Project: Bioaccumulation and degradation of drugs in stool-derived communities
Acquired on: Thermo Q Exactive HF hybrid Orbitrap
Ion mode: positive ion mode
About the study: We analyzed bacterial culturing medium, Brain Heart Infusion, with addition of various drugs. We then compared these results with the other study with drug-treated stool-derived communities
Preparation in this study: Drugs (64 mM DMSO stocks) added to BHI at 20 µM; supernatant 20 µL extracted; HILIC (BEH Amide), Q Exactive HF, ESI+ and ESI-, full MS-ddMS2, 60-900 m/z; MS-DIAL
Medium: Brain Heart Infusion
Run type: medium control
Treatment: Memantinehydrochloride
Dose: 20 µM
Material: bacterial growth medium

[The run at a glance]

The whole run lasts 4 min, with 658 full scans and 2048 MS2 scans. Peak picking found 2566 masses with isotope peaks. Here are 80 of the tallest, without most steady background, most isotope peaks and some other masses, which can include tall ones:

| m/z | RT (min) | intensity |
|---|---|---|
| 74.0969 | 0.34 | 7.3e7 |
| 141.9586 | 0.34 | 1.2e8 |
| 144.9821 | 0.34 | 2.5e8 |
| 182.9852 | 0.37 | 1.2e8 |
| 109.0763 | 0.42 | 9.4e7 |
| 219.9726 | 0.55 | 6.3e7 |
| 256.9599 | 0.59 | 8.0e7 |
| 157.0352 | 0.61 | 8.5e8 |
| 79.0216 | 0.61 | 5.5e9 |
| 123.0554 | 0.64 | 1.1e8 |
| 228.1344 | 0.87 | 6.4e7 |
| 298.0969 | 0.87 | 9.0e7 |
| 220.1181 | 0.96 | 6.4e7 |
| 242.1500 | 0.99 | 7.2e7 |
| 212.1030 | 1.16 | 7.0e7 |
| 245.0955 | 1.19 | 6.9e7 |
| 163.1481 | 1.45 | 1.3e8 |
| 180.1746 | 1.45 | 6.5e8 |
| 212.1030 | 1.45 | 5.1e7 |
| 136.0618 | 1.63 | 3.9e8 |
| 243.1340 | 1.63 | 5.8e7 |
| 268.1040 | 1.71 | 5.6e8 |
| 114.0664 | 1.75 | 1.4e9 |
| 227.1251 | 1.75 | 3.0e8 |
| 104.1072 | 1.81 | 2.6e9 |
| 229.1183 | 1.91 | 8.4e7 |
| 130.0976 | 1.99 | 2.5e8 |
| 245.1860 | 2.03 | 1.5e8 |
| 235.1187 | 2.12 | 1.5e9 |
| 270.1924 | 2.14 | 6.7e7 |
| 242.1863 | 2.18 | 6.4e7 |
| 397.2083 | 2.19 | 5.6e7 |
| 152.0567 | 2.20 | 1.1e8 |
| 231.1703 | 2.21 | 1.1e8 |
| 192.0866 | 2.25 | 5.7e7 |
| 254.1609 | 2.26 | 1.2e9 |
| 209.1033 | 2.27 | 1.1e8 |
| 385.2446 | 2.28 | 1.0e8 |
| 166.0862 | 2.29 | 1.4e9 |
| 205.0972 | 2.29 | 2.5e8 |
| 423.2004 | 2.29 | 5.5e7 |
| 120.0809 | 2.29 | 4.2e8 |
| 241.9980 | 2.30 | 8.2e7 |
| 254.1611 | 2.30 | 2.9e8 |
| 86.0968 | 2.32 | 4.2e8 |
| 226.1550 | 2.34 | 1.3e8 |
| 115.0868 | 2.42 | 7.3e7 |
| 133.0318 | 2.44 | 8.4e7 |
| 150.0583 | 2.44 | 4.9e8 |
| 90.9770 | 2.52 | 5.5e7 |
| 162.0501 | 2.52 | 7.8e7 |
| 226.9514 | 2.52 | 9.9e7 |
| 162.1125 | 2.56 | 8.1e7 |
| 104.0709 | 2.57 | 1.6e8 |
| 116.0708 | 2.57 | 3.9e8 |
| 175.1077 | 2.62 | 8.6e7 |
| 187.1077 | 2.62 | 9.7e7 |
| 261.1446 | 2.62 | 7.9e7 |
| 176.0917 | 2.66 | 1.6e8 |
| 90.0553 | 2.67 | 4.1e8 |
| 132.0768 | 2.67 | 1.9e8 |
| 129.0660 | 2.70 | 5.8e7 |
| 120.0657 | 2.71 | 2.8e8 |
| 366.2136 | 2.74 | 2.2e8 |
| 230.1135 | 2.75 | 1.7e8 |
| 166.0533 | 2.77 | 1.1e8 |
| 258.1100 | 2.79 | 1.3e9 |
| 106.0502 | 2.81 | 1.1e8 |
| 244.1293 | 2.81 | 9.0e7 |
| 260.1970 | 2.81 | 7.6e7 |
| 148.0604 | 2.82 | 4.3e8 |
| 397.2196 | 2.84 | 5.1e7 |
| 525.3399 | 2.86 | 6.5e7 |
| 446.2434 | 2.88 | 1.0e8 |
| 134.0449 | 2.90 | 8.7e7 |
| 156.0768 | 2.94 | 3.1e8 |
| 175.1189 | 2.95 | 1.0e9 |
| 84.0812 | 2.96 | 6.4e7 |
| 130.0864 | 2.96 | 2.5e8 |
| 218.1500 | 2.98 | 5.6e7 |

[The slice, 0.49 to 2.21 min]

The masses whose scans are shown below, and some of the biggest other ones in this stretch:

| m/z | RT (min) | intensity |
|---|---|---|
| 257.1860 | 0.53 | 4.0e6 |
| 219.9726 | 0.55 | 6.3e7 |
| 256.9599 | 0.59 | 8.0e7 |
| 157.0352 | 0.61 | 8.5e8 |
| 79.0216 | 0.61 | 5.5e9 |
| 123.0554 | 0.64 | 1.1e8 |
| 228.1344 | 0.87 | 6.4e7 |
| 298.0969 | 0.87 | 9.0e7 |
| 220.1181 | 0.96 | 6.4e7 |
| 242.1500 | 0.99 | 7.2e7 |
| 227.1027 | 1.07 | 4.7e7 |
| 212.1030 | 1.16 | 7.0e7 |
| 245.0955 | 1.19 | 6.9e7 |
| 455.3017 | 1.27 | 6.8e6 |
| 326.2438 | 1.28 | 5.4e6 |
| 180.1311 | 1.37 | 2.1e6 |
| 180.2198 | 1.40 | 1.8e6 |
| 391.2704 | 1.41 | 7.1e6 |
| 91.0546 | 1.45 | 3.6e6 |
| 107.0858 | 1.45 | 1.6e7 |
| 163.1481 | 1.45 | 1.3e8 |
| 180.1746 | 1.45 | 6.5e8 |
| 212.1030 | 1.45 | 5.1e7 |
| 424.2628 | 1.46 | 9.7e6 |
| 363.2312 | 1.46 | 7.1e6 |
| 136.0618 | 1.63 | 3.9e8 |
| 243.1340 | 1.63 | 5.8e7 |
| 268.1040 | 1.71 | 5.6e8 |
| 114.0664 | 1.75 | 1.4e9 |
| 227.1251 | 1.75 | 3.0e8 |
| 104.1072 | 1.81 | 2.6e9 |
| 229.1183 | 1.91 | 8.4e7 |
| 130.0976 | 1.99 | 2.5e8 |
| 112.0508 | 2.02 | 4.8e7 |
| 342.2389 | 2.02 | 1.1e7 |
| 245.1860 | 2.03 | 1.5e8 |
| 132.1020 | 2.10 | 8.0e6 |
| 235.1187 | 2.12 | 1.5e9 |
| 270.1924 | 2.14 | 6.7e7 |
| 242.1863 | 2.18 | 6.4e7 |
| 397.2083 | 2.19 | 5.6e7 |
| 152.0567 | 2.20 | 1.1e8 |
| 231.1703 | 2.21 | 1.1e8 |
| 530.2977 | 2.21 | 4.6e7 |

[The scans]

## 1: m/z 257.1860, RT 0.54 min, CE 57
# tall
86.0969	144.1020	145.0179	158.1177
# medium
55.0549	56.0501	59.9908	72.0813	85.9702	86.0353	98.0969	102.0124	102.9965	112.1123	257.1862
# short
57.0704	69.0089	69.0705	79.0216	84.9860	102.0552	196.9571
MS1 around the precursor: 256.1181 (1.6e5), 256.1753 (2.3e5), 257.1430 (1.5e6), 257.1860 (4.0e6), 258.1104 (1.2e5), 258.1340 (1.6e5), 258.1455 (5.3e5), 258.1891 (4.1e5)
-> Ion formula probably C13H25N2O3+. Estimated probability 0.69. Likely class: Carboxylic acids and derivatives.
Peak assignments: 55.0549 C4H7+; 56.0501 C3H6N+; 57.0704 C4H9+; 69.0089 C2HN2O+; 69.0705 C5H9+; 72.0813 C4H10N+; 86.0969 C5H12N+; 98.0969 C6H12N+; 102.0552 C4H8NO2+; 112.1123 C7H14N+; 144.1020 C7H14NO2+; 158.1177 C8H16NO2+; 257.1862 C13H25N2O3+ (precursor)

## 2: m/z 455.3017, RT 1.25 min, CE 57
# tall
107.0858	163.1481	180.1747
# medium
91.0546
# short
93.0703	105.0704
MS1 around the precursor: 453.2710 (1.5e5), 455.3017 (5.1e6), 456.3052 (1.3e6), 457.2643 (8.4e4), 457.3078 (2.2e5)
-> Ion formula probably C26H39N4O3+. Estimated probability 0.55.
Peak assignments: 91.0546 C7H7+; 93.0703 C7H9+; 105.0704 C8H9+; 107.0858 C8H11+; 163.1481 C12H19+; 180.1747 C12H22N+
Candidates for C26H38N4O3 [M+H]+, with the chance of each: CC(C)C(=O)N1CCN(c2ccc([N+](=O)[O-])c(NC(C)C34CC5CC(CC(C5)C3)C4)c2)CC1 (14%); none of these (86%)

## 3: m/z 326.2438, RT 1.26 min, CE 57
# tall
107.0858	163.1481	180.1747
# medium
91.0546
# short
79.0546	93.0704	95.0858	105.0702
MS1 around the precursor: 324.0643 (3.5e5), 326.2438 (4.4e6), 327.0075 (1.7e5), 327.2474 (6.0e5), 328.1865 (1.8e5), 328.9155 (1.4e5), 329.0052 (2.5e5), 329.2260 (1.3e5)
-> Candidate ion formulas, none certain: C17H32N3O3+ 0.74. The first would be C17H31N3O3 as [M+H]+. Assuming C17H32N3O3+: fragments: 180.1747 C12H22N+, 163.1481 C12H19+, 107.0858 C8H11+, 105.0702 C8H9+, 95.0858 C7H11+, 93.0704 C7H9+, 91.0546 C7H7+, 79.0546 C6H7+. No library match.

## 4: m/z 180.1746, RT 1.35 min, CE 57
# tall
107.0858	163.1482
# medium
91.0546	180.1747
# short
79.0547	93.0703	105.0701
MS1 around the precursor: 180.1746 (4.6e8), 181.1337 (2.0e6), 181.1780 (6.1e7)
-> Level 2: Memantine | C12H21N | [M+H]+ | CC12CC3CC(C)(C1)CC(N)(C3)C2. Compound class: Organic nitrogen compounds / Organonitrogen compounds.
Peak assignments: 79.0547 C6H7+; 91.0546 C7H7+; 93.0703 C7H9+; 107.0858 C8H11+; 163.1482 C12H19+; 180.1747 C12H22N+ (precursor)

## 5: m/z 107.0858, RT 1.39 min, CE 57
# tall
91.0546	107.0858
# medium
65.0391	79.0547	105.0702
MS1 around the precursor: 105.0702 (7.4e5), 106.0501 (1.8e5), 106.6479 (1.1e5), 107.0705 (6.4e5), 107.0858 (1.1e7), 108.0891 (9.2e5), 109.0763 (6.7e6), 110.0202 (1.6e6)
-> Elutes with scan 4, which has this ion among its fragments, so it may be a piece broken off in the ion source. From this scan alone: The ion is C8H11+. Possibly formed in the source. Estimated probability 1.00.
Peak assignments: 65.0391 C5H5+; 79.0547 C6H7+; 91.0546 C7H7+; 107.0858 C8H11+ (precursor)

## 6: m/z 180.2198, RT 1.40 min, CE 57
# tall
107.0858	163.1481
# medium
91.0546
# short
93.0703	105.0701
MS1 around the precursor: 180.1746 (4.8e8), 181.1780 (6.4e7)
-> No confident formula. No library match. The spectrum may be mixed.

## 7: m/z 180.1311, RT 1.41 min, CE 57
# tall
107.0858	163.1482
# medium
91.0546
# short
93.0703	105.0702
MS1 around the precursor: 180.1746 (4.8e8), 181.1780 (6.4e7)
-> No confident formula. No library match. The spectrum may be mixed.

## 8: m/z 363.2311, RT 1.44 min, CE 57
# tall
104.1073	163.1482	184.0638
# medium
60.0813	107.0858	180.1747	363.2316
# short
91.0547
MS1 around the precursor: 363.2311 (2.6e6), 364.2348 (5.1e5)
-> Fragments with one fitting formula: 163.1482 C12H19+, 107.0858 C8H11+, 104.1073 C5H14NO+, 91.0547 C7H7+, 60.0813 C3H10N+. Commonly read as 104.1073 (choline), though other structures fit. Candidate ion formulas, none certain: C17H35N2O4S+ 0.47. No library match.

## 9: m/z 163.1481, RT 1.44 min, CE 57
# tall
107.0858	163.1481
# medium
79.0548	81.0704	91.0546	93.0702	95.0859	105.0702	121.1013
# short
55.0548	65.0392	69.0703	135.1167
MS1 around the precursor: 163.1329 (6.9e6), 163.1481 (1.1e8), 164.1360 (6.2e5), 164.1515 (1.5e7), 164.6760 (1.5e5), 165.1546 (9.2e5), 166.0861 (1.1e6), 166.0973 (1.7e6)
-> Appears at about the same time as scan 4, and the two masses fit one molecule, C12H21N, as [M+H]+ there and [M+H-NH3]+ here. That would make the ion C12H19+.
Peak assignments: 55.0548 C4H7+; 65.0392 C5H5+; 69.0703 C5H9+; 79.0548 C6H7+; 81.0704 C6H9+; 91.0546 C7H7+; 93.0702 C7H9+; 95.0859 C7H11+; 105.0702 C8H9+; 107.0858 C8H11+; 121.1013 C9H13+; 135.1167 C10H15+; 163.1481 C12H19+ (precursor)

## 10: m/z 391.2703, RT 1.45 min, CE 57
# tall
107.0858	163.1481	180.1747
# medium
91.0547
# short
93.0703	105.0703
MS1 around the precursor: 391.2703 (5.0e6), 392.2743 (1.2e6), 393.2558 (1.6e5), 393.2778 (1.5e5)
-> Level 4: C21H34N4O3 | [M+H]+.
Peak assignments: 91.0547 C7H7+; 93.0703 C7H9+; 105.0703 C8H9+; 107.0858 C8H11+; 163.1481 C12H19+; 180.1747 C12H22N+

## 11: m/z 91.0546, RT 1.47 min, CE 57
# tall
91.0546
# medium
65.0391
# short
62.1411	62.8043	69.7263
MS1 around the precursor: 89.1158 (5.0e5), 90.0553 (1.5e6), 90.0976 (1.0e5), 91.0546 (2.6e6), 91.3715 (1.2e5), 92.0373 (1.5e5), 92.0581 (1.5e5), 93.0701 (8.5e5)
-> Elutes with scan 4, which has this ion among its fragments, so it may be a piece formed before the scan. From this scan alone: The ion is C7H7+. Possibly formed in the source. Estimated probability 0.93.
Peak assignments: 65.0391 C5H5+; 91.0546 C7H7+ (precursor)

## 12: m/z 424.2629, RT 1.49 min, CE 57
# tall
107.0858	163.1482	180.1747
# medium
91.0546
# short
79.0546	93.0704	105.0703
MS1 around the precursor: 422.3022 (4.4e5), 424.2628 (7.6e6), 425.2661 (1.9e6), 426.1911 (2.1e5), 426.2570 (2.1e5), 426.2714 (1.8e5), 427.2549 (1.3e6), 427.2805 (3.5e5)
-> Formula C22H37N3O3S ([M+H]+), rings plus double bonds: 6. No structure assigned.
Peak assignments: 79.0546 C6H7+; 91.0546 C7H7+; 93.0704 C7H9+; 105.0703 C8H9+; 107.0858 C8H11+; 163.1482 C12H19+; 180.1747 C12H22N+

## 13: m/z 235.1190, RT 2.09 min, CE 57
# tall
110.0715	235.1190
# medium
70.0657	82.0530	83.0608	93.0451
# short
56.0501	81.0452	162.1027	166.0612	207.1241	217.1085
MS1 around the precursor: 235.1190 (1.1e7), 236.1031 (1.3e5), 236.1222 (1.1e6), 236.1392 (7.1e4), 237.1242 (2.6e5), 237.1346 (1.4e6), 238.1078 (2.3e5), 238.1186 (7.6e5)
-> [M+H]+ of Cyclo(his-pro) (C11H14N4O2); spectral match. O=C1NC(Cc2cnc[nH]2)C(=O)N2CCCC12. (Carboxylic acids and derivatives).
Peak assignments: 56.0501 C3H6N+; 70.0657 C4H8N+ pyrrolinium (proline/pyrrolidine immonium); 81.0452 C4H5N2+ (piece *Cc1cnc[nH]1); 83.0608 C4H7N2+ (piece *Cc1cnc[nH]1); 93.0451 C5H5N2+; 110.0715 C5H8N3+ histidine immonium; 162.1027 C9H12N3+; 166.0612 C7H8N3O2+; 207.1241 C10H15N4O+; 217.1085 C11H13N4O+; 235.1190 C11H15N4O2+ (precursor)

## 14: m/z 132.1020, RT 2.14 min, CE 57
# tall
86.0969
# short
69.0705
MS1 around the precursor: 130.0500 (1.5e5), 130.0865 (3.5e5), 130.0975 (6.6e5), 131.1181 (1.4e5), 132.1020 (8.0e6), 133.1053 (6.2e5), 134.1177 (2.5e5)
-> Likely formula C6H13NO2 ([M+H]+, ion C6H14NO2+). Estimated probability 1.00.
Peak assignments: 69.0705 C5H9+; 86.0969 C5H12N+
Candidates for C6H13NO2 [M+H]+, with the chance of each: Leucine, CC(C)CC(N)C(=O)O (26%); Isoleucine, CCC(C)C(N)C(=O)O (8%); none of these (66%)

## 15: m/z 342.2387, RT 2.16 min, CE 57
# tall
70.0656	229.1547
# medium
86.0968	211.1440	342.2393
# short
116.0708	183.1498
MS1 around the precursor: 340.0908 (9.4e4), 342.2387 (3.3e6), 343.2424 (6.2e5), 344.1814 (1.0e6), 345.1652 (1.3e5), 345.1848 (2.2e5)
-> Putatively diprotin A (C17H31N3O4, [M+H]+): CCC(C)C(N)C(=O)N1CCCC1C(=O)NC(C(=O)O)C(C)CC No standard was run, so an isomer is possible. Belongs to Carboxylic acids and derivatives.
Peak assignments: 70.0656 C4H8N+; 86.0968 C5H12N+; 116.0708 C5H10NO2+; 183.1498 C10H19N2O+; 211.1440 C11H19N2O2+; 229.1547 C11H21N2O3+; 342.2393 C17H32N3O4+ (precursor)

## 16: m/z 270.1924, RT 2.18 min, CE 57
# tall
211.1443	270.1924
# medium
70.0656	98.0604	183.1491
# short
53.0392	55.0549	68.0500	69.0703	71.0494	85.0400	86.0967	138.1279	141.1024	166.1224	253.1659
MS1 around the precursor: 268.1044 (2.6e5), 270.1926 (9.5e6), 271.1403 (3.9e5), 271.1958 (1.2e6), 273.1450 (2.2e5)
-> Likely formula C12H23N5O2 ([M+H]+, ion C12H24N5O2+). Estimated probability 0.98. Likely class: Carboxylic acids and derivatives.
Peak assignments: 53.0392 C4H5+; 55.0549 C4H7+; 68.0500 C4H6N+; 69.0703 C5H9+; 70.0656 C4H8N+; 71.0494 C4H7O+; 85.0400 C3H5N2O+; 86.0967 C5H12N+; 98.0604 C5H8NO+; 138.1279 C9H16N+; 141.1024 C7H13N2O+; 166.1224 C10H16NO+; 183.1491 C10H19N2O+; 211.1443 C11H19N2O2+; 253.1659 C12H21N4O2+; 270.1924 C12H24N5O2+ (precursor)
Candidates for C12H23N5O2 [M+H]+, with the chance of each: cyclo(L-Leu-Arg), CC(C)CC1NC(=O)C(CCCNC(=N)N)NC1=O (44%); CCC(C)C1NC(=O)C(CCCNC(=N)N)NC1=O (in silico) (7%); none of these (49%)

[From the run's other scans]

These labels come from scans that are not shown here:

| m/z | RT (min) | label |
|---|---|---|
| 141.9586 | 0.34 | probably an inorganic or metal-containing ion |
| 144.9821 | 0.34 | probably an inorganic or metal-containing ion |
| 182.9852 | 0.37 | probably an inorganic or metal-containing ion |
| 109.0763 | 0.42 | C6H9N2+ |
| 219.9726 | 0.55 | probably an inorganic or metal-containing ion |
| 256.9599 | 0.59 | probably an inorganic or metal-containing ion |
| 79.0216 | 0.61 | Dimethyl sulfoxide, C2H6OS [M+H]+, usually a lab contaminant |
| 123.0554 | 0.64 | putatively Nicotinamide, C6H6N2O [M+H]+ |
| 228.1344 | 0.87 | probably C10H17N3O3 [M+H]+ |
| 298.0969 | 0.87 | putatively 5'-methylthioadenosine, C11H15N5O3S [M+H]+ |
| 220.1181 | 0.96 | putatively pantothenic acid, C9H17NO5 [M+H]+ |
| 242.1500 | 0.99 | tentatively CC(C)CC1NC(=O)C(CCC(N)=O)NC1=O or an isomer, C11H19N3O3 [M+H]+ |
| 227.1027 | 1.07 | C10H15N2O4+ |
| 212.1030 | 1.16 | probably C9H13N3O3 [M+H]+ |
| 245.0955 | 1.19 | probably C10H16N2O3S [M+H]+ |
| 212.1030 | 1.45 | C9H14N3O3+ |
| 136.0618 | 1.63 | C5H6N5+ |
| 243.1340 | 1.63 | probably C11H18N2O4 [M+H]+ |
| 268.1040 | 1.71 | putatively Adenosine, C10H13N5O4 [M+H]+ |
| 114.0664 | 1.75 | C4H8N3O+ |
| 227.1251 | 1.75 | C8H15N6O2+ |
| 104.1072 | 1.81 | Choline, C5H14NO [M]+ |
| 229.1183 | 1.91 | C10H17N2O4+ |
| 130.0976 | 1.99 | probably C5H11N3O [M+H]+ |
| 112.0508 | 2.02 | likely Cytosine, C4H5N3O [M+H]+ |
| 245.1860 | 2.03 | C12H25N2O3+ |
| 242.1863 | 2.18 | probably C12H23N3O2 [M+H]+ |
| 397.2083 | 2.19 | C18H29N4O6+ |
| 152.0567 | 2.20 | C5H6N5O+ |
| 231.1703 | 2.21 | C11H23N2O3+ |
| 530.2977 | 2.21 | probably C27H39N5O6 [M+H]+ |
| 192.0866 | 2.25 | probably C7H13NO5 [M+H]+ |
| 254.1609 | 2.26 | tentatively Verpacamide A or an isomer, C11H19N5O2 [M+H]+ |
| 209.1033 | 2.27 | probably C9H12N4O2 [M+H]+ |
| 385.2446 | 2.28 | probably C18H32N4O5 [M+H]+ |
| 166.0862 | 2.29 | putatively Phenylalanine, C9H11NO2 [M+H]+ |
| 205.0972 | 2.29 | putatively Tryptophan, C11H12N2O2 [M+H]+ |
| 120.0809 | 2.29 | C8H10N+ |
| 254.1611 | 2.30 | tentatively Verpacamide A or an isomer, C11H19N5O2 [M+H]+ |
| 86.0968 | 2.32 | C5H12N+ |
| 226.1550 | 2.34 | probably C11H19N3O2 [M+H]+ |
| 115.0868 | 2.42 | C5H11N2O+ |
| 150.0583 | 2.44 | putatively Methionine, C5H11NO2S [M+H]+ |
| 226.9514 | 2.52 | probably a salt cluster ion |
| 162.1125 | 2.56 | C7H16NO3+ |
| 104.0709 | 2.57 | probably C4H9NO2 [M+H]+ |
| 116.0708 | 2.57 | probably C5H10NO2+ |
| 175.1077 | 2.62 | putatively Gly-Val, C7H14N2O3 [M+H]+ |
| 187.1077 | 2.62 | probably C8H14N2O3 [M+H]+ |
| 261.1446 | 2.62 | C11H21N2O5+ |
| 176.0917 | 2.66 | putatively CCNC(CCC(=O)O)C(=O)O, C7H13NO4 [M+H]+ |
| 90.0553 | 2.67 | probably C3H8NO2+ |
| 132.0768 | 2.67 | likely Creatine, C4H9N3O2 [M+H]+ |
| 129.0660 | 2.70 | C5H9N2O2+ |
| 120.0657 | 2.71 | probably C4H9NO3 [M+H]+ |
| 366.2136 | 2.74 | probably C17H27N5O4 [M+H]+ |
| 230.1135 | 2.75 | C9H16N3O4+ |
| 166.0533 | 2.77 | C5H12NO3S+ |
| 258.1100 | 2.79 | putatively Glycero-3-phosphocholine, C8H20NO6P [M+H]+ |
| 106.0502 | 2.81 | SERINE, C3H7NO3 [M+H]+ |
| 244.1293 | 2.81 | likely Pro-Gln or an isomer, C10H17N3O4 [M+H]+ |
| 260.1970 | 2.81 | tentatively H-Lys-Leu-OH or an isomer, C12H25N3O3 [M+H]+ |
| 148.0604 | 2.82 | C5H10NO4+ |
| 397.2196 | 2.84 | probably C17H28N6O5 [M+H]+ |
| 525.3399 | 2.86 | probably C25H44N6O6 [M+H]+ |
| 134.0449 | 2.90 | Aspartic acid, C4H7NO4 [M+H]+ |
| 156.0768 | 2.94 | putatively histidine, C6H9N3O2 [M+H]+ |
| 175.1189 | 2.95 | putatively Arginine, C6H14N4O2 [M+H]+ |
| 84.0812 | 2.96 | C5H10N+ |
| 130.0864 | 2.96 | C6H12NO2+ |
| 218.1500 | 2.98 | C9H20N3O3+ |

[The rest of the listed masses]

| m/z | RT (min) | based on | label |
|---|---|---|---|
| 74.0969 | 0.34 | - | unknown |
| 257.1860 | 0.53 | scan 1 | tentatively C13H25N2O3+ |
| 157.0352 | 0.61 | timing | probably [2M+H]+ of the molecule that gives 79.0216 (Dimethyl sulfoxide), usually a lab contaminant |
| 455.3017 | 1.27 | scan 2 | tentatively C26H39N4O3+ |
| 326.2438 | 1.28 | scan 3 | unknown |
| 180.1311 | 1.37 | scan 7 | unknown |
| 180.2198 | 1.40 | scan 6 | unknown |
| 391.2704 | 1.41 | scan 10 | probably C21H34N4O3 [M+H]+ |
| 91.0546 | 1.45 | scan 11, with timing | C7H7+, probably an in-source fragment of the molecule that gives 180.1746 (putatively Memantine) |
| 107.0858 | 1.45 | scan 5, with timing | C8H11+, probably an in-source fragment of the molecule that gives 180.1746 (putatively Memantine) |
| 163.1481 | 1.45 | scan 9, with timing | probably [M+H-NH3]+ of the molecule that gives 180.1746 (putatively Memantine) |
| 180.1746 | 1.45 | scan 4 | putatively Memantine, C12H21N [M+H]+ |
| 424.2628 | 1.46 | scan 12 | probably C22H37N3O3S [M+H]+ |
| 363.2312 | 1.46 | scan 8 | unknown |
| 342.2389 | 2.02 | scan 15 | putatively diprotin A or an isomer, C17H31N3O4 [M+H]+ |
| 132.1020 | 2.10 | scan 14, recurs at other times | probably C6H13NO2 [M+H]+ (perhaps background, or a peak's tail) |
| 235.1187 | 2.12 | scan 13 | putatively Cyclo(his-pro), C11H14N4O2 [M+H]+ |
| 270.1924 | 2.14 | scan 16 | probably C12H23N5O2 [M+H]+ |
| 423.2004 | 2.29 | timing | probably [M+K]+ of the molecule that gives 385.2446 (C18H32N4O5) |
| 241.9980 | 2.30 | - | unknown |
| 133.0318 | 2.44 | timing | probably [M+H-NH3]+ of the molecule that gives 150.0583 (putatively Methionine) |
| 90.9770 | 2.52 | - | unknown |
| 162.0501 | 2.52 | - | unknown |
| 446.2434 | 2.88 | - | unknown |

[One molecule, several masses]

- At 0.61 min, 2 masses probably come from one molecule, Dimethyl sulfoxide (C2H6OS), usually a lab contaminant: 79.0216 [M+H]+ and 157.0352 [2M+H]+.
- At 1.45 min, 4 masses probably come from one molecule, putatively Memantine (C12H21N): 180.1746 [M+H]+, 163.1481 [M+H-NH3]+, 91.0546 fragment and 107.0858 fragment.
- At 2.28 min, 2 masses probably come from one molecule, C18H32N4O5: 385.2446 [M+H]+ and 423.2004 [M+K]+.
- At 2.44 min, 2 masses probably come from one molecule, putatively Methionine (C5H11NO2S): 150.0583 [M+H]+ and 133.0318 [M+H-NH3]+.